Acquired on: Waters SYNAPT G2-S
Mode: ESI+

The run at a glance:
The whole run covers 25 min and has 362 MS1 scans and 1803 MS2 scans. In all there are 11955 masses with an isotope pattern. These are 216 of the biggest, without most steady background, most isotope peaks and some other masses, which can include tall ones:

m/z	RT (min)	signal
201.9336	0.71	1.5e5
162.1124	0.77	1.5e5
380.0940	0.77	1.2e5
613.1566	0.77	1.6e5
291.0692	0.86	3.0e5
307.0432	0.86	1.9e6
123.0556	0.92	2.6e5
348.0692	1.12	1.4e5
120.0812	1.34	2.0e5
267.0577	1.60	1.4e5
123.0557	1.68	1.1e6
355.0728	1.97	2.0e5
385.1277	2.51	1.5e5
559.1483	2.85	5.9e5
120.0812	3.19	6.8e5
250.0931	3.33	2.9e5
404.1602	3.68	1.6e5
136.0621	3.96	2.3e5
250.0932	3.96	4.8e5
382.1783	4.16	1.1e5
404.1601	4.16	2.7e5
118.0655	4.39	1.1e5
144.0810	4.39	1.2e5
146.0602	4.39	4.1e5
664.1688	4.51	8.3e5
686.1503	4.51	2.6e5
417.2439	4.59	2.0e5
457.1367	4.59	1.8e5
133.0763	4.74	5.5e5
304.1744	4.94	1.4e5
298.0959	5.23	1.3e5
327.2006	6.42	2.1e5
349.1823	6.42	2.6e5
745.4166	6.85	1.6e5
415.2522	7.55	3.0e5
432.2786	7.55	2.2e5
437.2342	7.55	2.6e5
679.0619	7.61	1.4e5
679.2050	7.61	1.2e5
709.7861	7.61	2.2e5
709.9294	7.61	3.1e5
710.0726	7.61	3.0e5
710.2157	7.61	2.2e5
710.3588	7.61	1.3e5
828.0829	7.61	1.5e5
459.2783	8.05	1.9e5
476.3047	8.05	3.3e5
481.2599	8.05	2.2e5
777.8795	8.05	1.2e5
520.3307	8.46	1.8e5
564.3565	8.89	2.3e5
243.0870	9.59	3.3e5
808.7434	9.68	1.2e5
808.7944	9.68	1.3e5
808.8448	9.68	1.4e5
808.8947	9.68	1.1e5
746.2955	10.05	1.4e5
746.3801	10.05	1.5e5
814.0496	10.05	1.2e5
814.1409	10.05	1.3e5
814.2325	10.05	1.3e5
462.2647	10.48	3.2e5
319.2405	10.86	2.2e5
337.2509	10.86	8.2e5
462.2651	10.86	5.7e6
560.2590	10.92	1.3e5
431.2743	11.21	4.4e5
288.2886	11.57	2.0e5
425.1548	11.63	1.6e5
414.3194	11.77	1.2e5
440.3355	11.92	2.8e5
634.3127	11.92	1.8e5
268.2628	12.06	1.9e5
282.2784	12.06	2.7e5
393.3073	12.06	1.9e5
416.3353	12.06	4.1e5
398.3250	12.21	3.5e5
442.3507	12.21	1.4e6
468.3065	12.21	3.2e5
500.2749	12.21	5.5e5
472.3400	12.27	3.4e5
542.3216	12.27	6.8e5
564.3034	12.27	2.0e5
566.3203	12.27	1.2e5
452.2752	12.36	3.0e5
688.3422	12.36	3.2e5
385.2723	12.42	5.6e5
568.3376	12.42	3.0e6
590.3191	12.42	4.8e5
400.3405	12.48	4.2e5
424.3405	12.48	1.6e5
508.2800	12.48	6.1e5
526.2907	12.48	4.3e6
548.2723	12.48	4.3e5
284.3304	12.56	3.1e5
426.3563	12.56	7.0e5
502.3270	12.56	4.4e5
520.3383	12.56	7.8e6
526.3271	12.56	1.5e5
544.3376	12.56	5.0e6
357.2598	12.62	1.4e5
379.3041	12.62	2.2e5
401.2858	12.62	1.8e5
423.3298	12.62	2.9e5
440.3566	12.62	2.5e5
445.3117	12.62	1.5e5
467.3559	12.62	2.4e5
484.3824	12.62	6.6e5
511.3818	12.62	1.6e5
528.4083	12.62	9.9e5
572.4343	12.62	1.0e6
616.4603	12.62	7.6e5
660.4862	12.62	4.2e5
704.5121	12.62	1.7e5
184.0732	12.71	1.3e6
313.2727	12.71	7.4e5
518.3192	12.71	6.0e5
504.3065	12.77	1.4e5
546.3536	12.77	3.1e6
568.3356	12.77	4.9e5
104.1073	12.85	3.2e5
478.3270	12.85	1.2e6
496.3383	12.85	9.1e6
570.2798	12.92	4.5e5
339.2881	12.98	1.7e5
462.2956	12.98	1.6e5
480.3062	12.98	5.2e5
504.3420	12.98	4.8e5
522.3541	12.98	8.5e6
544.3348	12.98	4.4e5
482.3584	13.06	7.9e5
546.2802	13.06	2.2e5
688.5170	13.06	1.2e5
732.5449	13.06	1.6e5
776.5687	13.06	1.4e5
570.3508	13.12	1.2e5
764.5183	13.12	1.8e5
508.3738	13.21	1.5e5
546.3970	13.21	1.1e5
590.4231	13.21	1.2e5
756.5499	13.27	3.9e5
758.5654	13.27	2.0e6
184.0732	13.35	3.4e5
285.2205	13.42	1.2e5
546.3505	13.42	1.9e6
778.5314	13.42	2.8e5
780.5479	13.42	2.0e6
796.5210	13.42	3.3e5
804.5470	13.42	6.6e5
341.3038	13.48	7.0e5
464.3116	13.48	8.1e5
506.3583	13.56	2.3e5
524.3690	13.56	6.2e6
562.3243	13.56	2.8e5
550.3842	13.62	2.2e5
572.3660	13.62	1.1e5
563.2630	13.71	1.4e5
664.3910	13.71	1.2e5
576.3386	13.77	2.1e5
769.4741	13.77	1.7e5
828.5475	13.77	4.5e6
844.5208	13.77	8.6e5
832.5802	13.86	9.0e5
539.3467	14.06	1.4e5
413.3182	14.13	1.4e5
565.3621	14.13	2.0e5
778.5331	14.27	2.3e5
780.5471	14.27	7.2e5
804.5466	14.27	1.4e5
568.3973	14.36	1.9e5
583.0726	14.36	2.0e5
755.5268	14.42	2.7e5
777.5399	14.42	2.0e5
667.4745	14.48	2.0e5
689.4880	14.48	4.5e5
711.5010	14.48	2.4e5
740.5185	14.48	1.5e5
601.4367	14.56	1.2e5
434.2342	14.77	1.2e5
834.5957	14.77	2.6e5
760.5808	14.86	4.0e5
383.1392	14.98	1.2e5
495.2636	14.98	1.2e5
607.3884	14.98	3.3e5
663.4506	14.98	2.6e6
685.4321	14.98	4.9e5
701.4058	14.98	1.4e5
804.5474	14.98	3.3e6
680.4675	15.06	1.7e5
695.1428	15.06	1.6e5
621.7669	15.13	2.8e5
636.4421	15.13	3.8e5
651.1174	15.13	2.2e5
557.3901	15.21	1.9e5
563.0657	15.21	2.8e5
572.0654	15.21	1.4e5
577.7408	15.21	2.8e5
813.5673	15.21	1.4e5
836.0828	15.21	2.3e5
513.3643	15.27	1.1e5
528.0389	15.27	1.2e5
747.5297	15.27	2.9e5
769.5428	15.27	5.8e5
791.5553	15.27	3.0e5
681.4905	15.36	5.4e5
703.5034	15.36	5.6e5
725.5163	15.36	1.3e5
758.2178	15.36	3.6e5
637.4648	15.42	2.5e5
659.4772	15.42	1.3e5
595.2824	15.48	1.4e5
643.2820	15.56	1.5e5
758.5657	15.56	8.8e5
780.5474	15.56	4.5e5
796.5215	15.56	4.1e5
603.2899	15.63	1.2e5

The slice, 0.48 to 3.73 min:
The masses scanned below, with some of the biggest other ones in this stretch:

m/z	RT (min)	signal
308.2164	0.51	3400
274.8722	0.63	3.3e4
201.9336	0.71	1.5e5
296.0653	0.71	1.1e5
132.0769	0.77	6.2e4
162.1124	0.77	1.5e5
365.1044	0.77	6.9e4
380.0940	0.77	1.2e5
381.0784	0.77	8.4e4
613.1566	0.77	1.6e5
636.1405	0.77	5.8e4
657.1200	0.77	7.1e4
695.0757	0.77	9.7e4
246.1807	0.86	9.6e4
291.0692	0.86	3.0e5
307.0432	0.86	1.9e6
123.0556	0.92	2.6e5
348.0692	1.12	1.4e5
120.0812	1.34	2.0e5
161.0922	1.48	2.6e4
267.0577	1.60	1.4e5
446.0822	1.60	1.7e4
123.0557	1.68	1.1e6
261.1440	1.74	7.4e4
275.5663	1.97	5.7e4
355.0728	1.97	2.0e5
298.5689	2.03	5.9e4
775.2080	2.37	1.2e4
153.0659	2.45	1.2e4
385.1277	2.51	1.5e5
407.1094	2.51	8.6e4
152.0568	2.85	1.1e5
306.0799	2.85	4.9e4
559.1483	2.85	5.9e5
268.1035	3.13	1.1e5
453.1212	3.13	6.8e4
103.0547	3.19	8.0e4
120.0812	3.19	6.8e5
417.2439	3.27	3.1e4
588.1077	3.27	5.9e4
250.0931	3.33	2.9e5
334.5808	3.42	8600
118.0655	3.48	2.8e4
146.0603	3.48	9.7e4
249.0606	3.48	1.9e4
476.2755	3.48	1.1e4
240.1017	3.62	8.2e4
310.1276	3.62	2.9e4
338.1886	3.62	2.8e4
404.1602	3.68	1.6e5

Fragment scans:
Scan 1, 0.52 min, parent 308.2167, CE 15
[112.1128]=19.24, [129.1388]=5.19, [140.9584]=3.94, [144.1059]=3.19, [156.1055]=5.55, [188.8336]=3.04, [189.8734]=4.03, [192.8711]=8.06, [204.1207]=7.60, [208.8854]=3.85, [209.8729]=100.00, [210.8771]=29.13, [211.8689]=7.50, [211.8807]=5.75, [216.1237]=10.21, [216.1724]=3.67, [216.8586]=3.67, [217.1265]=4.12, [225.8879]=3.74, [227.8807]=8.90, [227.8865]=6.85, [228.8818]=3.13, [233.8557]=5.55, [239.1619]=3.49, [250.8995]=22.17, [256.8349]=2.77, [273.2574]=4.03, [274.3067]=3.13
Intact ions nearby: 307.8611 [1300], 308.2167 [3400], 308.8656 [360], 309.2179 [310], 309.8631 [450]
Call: Small ions: 129.1388 C7H17N2+, 112.1128 C7H14N+.

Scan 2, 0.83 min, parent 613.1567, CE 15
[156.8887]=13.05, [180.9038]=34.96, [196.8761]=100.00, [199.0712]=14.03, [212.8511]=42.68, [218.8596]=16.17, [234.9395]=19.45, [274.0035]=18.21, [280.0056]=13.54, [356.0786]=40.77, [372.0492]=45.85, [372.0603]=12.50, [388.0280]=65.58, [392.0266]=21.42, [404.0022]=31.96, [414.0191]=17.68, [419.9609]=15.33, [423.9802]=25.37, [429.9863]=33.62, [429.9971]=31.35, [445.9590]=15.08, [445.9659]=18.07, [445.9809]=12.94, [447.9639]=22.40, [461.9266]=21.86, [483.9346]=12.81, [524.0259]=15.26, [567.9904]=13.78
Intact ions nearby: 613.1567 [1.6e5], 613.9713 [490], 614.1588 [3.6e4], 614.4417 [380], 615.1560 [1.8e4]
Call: Ion formula probably C20H33N6O12S2+. Confidence 0.66.
Peak formulas, by exact mass: 199.0712 C8H11N2O4+ | 404.0022 C12H10N3O11S+ | 423.9802 C13H12O12S2+• | 429.9863 C10H12N3O12S2+ | 429.9971 C9H12N5O11S2+ | 445.9809 C8H10N6O12S2+•

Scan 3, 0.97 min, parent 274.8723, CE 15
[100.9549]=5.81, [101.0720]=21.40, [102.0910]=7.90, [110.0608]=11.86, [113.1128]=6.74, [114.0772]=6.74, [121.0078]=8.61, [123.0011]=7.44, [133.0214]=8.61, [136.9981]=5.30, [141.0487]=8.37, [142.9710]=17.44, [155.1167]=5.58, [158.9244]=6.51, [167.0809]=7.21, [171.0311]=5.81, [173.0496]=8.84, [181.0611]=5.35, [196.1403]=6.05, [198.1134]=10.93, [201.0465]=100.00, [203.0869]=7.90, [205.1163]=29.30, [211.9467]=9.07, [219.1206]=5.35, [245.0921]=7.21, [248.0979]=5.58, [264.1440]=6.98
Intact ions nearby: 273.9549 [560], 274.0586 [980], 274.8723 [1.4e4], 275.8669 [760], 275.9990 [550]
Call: No annotation.

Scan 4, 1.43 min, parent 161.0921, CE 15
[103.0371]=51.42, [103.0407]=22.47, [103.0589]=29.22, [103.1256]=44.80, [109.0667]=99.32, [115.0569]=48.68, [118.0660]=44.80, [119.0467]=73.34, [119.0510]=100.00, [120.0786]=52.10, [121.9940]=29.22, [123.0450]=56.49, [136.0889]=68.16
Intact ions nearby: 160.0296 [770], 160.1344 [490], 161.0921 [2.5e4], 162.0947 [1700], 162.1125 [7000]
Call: Mass differences fit C3H6 to 119.0467.

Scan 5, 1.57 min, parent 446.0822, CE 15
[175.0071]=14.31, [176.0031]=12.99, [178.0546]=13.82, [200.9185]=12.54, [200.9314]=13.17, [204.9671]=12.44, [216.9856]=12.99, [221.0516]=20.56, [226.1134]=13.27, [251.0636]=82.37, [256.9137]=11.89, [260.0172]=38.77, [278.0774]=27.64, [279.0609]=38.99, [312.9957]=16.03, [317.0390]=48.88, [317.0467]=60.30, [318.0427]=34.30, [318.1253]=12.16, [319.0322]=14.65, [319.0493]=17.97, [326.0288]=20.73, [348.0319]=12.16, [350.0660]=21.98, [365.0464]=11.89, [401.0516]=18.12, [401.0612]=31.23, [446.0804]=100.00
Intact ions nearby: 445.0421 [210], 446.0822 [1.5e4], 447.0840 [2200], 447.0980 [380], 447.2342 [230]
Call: Mass differences fit CH3NO to 401.0612.

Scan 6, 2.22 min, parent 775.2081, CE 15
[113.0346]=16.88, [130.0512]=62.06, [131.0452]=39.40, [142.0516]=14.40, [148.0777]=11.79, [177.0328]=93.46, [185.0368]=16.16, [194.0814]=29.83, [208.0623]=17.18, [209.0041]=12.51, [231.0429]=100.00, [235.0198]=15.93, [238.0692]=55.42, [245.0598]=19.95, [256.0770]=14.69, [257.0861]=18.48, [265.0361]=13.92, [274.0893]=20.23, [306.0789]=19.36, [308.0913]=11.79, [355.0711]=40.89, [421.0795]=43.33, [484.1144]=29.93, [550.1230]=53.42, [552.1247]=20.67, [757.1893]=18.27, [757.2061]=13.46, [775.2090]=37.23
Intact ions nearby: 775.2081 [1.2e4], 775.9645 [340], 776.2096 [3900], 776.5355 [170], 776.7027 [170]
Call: Ion formula probably C26H43N6O17S2+. Confidence 0.59.
Chance of each structure for C26H42N6O17S2 [M+H]+: NC(CCC(=O)NC(CSSCC(NC(=O)CCC(NCC(=O)C(O)C(O)C(O)CO)C(=O)O)C(=O)NCC(=O)O)C(=O)NCC(=O)O)C(=O)O (in silico) 0.17 | not listed 0.83
Peak formulas, by exact mass: 113.0346 C4H5N2O2+ | 130.0512 C5H8NO3+ | 131.0452 C4H7N2O3+ | 194.0814 C10H12NO3+ | 757.2061 C26H41N6O16S2+ | 775.2090 precursor

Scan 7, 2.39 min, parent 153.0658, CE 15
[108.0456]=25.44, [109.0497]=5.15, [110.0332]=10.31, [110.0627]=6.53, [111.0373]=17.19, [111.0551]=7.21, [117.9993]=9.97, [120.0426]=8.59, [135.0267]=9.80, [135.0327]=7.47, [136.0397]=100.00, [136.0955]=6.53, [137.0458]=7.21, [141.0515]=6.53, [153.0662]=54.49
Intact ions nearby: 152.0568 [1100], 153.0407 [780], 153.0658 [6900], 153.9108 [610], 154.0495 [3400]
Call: Likely N1-Methyl-2-pyridone-5-carboxamide, Cn1cc(C(N)=O)ccc1=O (C7H8N2O2, [M+H]+). This scan alone may not settle the call. Confidence 0.79.
Chance of each structure for C7H8N2O2 [M+H]+: N1-Methyl-2-pyridone-5-carboxamide, Cn1cc(C(N)=O)ccc1=O 0.79 | not listed 0.21
Peak formulas, by exact mass: 108.0456 C6H6NO+ | 111.0551 C5H7N2O+ | 136.0397 C7H6NO2+ | 153.0662 precursor

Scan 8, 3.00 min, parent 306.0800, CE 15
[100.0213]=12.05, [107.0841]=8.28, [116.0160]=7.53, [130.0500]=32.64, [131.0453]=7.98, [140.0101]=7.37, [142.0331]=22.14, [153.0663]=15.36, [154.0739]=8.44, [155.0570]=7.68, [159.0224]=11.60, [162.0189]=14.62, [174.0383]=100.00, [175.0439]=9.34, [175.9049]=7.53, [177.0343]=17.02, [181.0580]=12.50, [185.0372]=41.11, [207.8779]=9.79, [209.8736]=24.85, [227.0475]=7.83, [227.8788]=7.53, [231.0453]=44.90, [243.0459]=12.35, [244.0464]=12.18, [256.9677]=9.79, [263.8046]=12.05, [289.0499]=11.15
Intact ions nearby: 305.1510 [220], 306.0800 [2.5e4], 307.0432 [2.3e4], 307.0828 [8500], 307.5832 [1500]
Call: Mass differences fit C5H8O4 to 174.0383, C6H8O6 to 130.0500. Small ions: 130.0500 C5H8NO3+.

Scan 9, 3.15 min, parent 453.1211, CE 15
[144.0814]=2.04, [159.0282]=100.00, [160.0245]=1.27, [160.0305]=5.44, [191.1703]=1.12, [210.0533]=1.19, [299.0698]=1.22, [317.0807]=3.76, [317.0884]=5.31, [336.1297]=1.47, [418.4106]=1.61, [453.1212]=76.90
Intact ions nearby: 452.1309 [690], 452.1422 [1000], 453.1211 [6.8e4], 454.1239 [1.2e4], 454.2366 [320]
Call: Ion C16H22N4NaO10+, likely [M+Na]+ of C16H22N4O10; structure open. Confidence 0.96.

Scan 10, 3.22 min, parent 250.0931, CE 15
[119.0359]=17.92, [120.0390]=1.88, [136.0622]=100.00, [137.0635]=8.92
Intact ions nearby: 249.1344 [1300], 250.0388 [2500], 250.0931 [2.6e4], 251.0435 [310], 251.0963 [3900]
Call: Composition C10H12N5O3+; not identified further. This ion alone may not settle the call. Confidence 0.92.
Peak formulas, by exact mass: 119.0359 C5H3N4+ | 136.0622 C5H6N5+

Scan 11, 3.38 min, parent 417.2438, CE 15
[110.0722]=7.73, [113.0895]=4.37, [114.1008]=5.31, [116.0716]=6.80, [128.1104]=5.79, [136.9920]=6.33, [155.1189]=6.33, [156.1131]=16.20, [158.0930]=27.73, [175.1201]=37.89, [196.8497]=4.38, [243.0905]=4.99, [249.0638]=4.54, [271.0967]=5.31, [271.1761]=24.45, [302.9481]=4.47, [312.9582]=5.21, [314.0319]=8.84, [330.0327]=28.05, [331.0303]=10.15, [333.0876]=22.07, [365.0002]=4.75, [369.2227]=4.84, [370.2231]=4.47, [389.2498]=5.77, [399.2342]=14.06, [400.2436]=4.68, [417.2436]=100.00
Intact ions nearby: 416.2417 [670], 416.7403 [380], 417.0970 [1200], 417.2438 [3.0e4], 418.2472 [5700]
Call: Ion C17H33N6O6+, likely [M+H]+ of C17H32N6O6; structure open. Confidence 0.92. Likely class: Polypeptides. This scan alone may not settle the call.
Peak formulas, by exact mass: 110.0722 C5H8N3+ | 116.0716 C5H10NO2+ | 155.1189 C8H15N2O+ | 156.1131 C7H14N3O+ | 158.0930 C6H12N3O2+ | 175.1201 C6H15N4O2+ | 243.0905 C14H13NO3+• | 271.1761 C12H23N4O3+ | 369.2227 C16H29N6O4+ | 389.2498 C16H33N6O5+ | 399.2342 C17H31N6O5+ | 400.2436 C17H32N6O5+• | 417.2436 precursor

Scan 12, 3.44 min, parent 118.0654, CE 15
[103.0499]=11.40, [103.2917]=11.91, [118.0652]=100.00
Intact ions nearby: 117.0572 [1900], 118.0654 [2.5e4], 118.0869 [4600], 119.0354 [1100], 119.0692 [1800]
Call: Ion formula probably C8H8N+. Possibly formed in the source.

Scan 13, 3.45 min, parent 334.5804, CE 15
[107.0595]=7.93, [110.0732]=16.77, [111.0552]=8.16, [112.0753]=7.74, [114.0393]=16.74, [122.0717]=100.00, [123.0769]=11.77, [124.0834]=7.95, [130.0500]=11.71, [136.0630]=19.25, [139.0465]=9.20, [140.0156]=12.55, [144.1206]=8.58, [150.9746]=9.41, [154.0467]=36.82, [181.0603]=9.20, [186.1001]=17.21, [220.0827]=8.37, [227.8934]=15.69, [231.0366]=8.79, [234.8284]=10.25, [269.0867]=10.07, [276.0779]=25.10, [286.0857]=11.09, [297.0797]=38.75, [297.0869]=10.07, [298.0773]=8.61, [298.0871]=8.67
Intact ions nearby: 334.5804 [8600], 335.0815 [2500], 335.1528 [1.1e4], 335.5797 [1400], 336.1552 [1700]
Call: Small ions: 130.0500 C5H8NO3+, 111.0552 C5H7N2O+. The spectrum may be mixed.

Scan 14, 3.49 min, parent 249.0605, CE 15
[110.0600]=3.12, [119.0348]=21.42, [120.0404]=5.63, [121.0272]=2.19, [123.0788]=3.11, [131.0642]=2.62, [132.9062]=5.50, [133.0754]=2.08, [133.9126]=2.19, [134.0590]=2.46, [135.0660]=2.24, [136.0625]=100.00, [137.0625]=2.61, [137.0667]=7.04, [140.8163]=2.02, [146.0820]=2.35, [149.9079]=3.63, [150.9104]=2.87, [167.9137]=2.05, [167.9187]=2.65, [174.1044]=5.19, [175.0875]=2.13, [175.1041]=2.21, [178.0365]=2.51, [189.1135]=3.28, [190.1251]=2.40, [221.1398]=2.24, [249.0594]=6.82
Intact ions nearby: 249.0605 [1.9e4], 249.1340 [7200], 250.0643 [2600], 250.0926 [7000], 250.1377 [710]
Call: Unknown.

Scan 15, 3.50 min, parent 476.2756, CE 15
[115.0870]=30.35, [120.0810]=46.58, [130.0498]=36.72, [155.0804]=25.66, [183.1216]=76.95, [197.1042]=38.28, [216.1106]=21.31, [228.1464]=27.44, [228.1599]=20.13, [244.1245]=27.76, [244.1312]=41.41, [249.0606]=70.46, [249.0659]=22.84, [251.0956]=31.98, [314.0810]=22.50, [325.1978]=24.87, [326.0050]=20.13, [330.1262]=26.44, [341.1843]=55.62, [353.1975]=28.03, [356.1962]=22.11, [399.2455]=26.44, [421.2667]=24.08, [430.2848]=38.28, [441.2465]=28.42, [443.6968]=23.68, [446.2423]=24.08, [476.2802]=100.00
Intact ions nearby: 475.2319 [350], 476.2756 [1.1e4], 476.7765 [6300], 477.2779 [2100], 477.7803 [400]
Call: Reads as multiply charged ion. This ion alone may not settle the call. Confidence 0.90. The spectrum may be mixed.

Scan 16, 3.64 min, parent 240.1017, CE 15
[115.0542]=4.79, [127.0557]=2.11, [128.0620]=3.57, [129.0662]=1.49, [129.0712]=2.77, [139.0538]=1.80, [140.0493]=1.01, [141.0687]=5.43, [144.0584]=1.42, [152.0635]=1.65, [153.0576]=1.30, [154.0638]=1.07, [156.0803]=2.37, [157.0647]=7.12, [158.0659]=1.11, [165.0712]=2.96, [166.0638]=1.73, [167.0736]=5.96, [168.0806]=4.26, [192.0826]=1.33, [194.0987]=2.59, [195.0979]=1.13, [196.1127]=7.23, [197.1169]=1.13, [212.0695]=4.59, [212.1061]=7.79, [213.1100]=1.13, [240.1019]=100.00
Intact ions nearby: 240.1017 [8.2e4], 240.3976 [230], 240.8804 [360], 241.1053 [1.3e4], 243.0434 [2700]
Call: Ion formula probably C15H14NO2+. This scan alone may not settle the call. Confidence 0.78.
Peak formulas, by exact mass: 115.0542 C9H7+ | 128.0620 C10H8+• | 129.0712 C10H9+ | 139.0538 C11H7+ | 140.0493 C10H6N+ | 144.0584 C10H8O+• | 152.0635 C12H8+• | 153.0576 C11H7N+• | 156.0803 C11H10N+ | 157.0647 C11H9O+ | 165.0712 C13H9+ | 167.0736 C12H9N+• | 168.0806 C12H10N+ | 196.1127 C14H14N+ | 212.0695 C13H10NO2+ | 212.1061 C14H14NO+ | 240.1019 precursor

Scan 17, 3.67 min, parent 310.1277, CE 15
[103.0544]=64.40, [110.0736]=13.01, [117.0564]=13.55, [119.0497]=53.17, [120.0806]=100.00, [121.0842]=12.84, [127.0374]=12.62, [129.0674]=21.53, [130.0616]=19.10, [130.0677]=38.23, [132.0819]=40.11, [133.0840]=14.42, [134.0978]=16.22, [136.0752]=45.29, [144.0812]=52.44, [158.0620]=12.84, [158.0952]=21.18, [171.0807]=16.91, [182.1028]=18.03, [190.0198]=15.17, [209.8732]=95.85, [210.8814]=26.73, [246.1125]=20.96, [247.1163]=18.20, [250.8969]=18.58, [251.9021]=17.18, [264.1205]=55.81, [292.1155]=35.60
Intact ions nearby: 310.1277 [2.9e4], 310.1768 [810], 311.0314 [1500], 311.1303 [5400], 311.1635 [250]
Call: Ion formula probably C15H20NO6+. Confidence 0.80.
Peak formulas, by exact mass: 103.0544 C8H7+ | 117.0564 C8H7N+• | 119.0497 C8H7O+ | 120.0806 C8H10N+ | 132.0819 C9H10N+ | 134.0978 C9H12N+ | 136.0752 C8H10NO+ | 144.0812 C10H10N+ | 171.0807 C12H11O+ | 246.1125 C14H16NO3+

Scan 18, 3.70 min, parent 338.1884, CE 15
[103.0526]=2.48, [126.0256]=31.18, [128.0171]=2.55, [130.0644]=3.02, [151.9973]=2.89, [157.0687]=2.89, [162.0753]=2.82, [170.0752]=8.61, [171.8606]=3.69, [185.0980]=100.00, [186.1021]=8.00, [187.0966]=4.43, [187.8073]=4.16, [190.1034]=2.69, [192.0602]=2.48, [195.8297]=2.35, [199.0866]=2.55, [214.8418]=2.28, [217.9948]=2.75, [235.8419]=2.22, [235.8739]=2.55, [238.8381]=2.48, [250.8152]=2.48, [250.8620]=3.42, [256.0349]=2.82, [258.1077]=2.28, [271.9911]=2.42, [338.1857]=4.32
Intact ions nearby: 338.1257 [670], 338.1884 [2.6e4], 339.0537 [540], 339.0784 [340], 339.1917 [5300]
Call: Formula candidates: C17H28N3O2S+ 0.49.

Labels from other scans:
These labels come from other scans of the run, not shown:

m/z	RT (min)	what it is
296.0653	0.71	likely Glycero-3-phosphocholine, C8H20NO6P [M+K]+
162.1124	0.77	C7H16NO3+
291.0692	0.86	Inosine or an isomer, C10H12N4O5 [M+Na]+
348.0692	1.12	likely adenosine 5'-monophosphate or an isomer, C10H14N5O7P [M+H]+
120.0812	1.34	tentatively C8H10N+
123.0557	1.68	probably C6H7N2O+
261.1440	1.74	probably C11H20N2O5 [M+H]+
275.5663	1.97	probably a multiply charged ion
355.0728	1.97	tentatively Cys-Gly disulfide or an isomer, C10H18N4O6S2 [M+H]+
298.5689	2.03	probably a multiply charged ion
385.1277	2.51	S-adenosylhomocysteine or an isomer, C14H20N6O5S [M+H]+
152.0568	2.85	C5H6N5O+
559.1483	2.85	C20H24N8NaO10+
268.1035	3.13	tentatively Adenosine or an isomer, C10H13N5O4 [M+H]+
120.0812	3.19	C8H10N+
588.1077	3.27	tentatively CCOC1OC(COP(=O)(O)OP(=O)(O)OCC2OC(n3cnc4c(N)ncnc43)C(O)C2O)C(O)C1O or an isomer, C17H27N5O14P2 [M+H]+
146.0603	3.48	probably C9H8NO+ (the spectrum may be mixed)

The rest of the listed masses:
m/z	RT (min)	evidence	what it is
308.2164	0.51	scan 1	not assigned
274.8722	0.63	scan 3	not assigned
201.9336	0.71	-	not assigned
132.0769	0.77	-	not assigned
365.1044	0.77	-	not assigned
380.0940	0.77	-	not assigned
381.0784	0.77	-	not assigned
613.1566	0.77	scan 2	tentatively C20H33N6O12S2+
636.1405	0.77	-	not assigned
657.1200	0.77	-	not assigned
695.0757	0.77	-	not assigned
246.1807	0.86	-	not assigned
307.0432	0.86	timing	probably [M+K]+ of the molecule that gives 291.0692 (Inosine or an isomer)
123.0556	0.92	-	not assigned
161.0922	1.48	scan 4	not assigned
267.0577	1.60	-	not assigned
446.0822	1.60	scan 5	not assigned
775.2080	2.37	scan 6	tentatively C26H43N6O17S2+
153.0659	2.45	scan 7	likely N1-Methyl-2-pyridone-5-carboxamide, C7H8N2O2 [M+H]+
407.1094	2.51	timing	probably [M+Na]+ of the molecule that gives 385.1277 (S-adenosylhomocysteine or an isomer)
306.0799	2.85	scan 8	not assigned
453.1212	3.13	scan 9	probably C16H22N4O10 [M+Na]+
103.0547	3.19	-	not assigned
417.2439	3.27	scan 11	probably C17H32N6O6 [M+H]+
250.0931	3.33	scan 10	probably C10H12N5O3+
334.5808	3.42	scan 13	not assigned
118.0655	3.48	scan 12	tentatively C8H8N+
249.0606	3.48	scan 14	not assigned
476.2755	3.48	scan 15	probably a multiply charged ion
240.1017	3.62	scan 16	tentatively C15H14NO2+
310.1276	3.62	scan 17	tentatively C15H20NO6+
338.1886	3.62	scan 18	not assigned
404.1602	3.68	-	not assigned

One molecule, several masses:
- At 0.86 min, 2 masses probably come from one molecule, Inosine or an isomer (C10H12N4O5): 291.0692 [M+Na]+ and 307.0432 [M+K]+.
- At 2.51 min, 2 masses probably come from one molecule, S-adenosylhomocysteine or an isomer (C14H20N6O5S): 385.1277 [M+H]+ and 407.1094 [M+Na]+.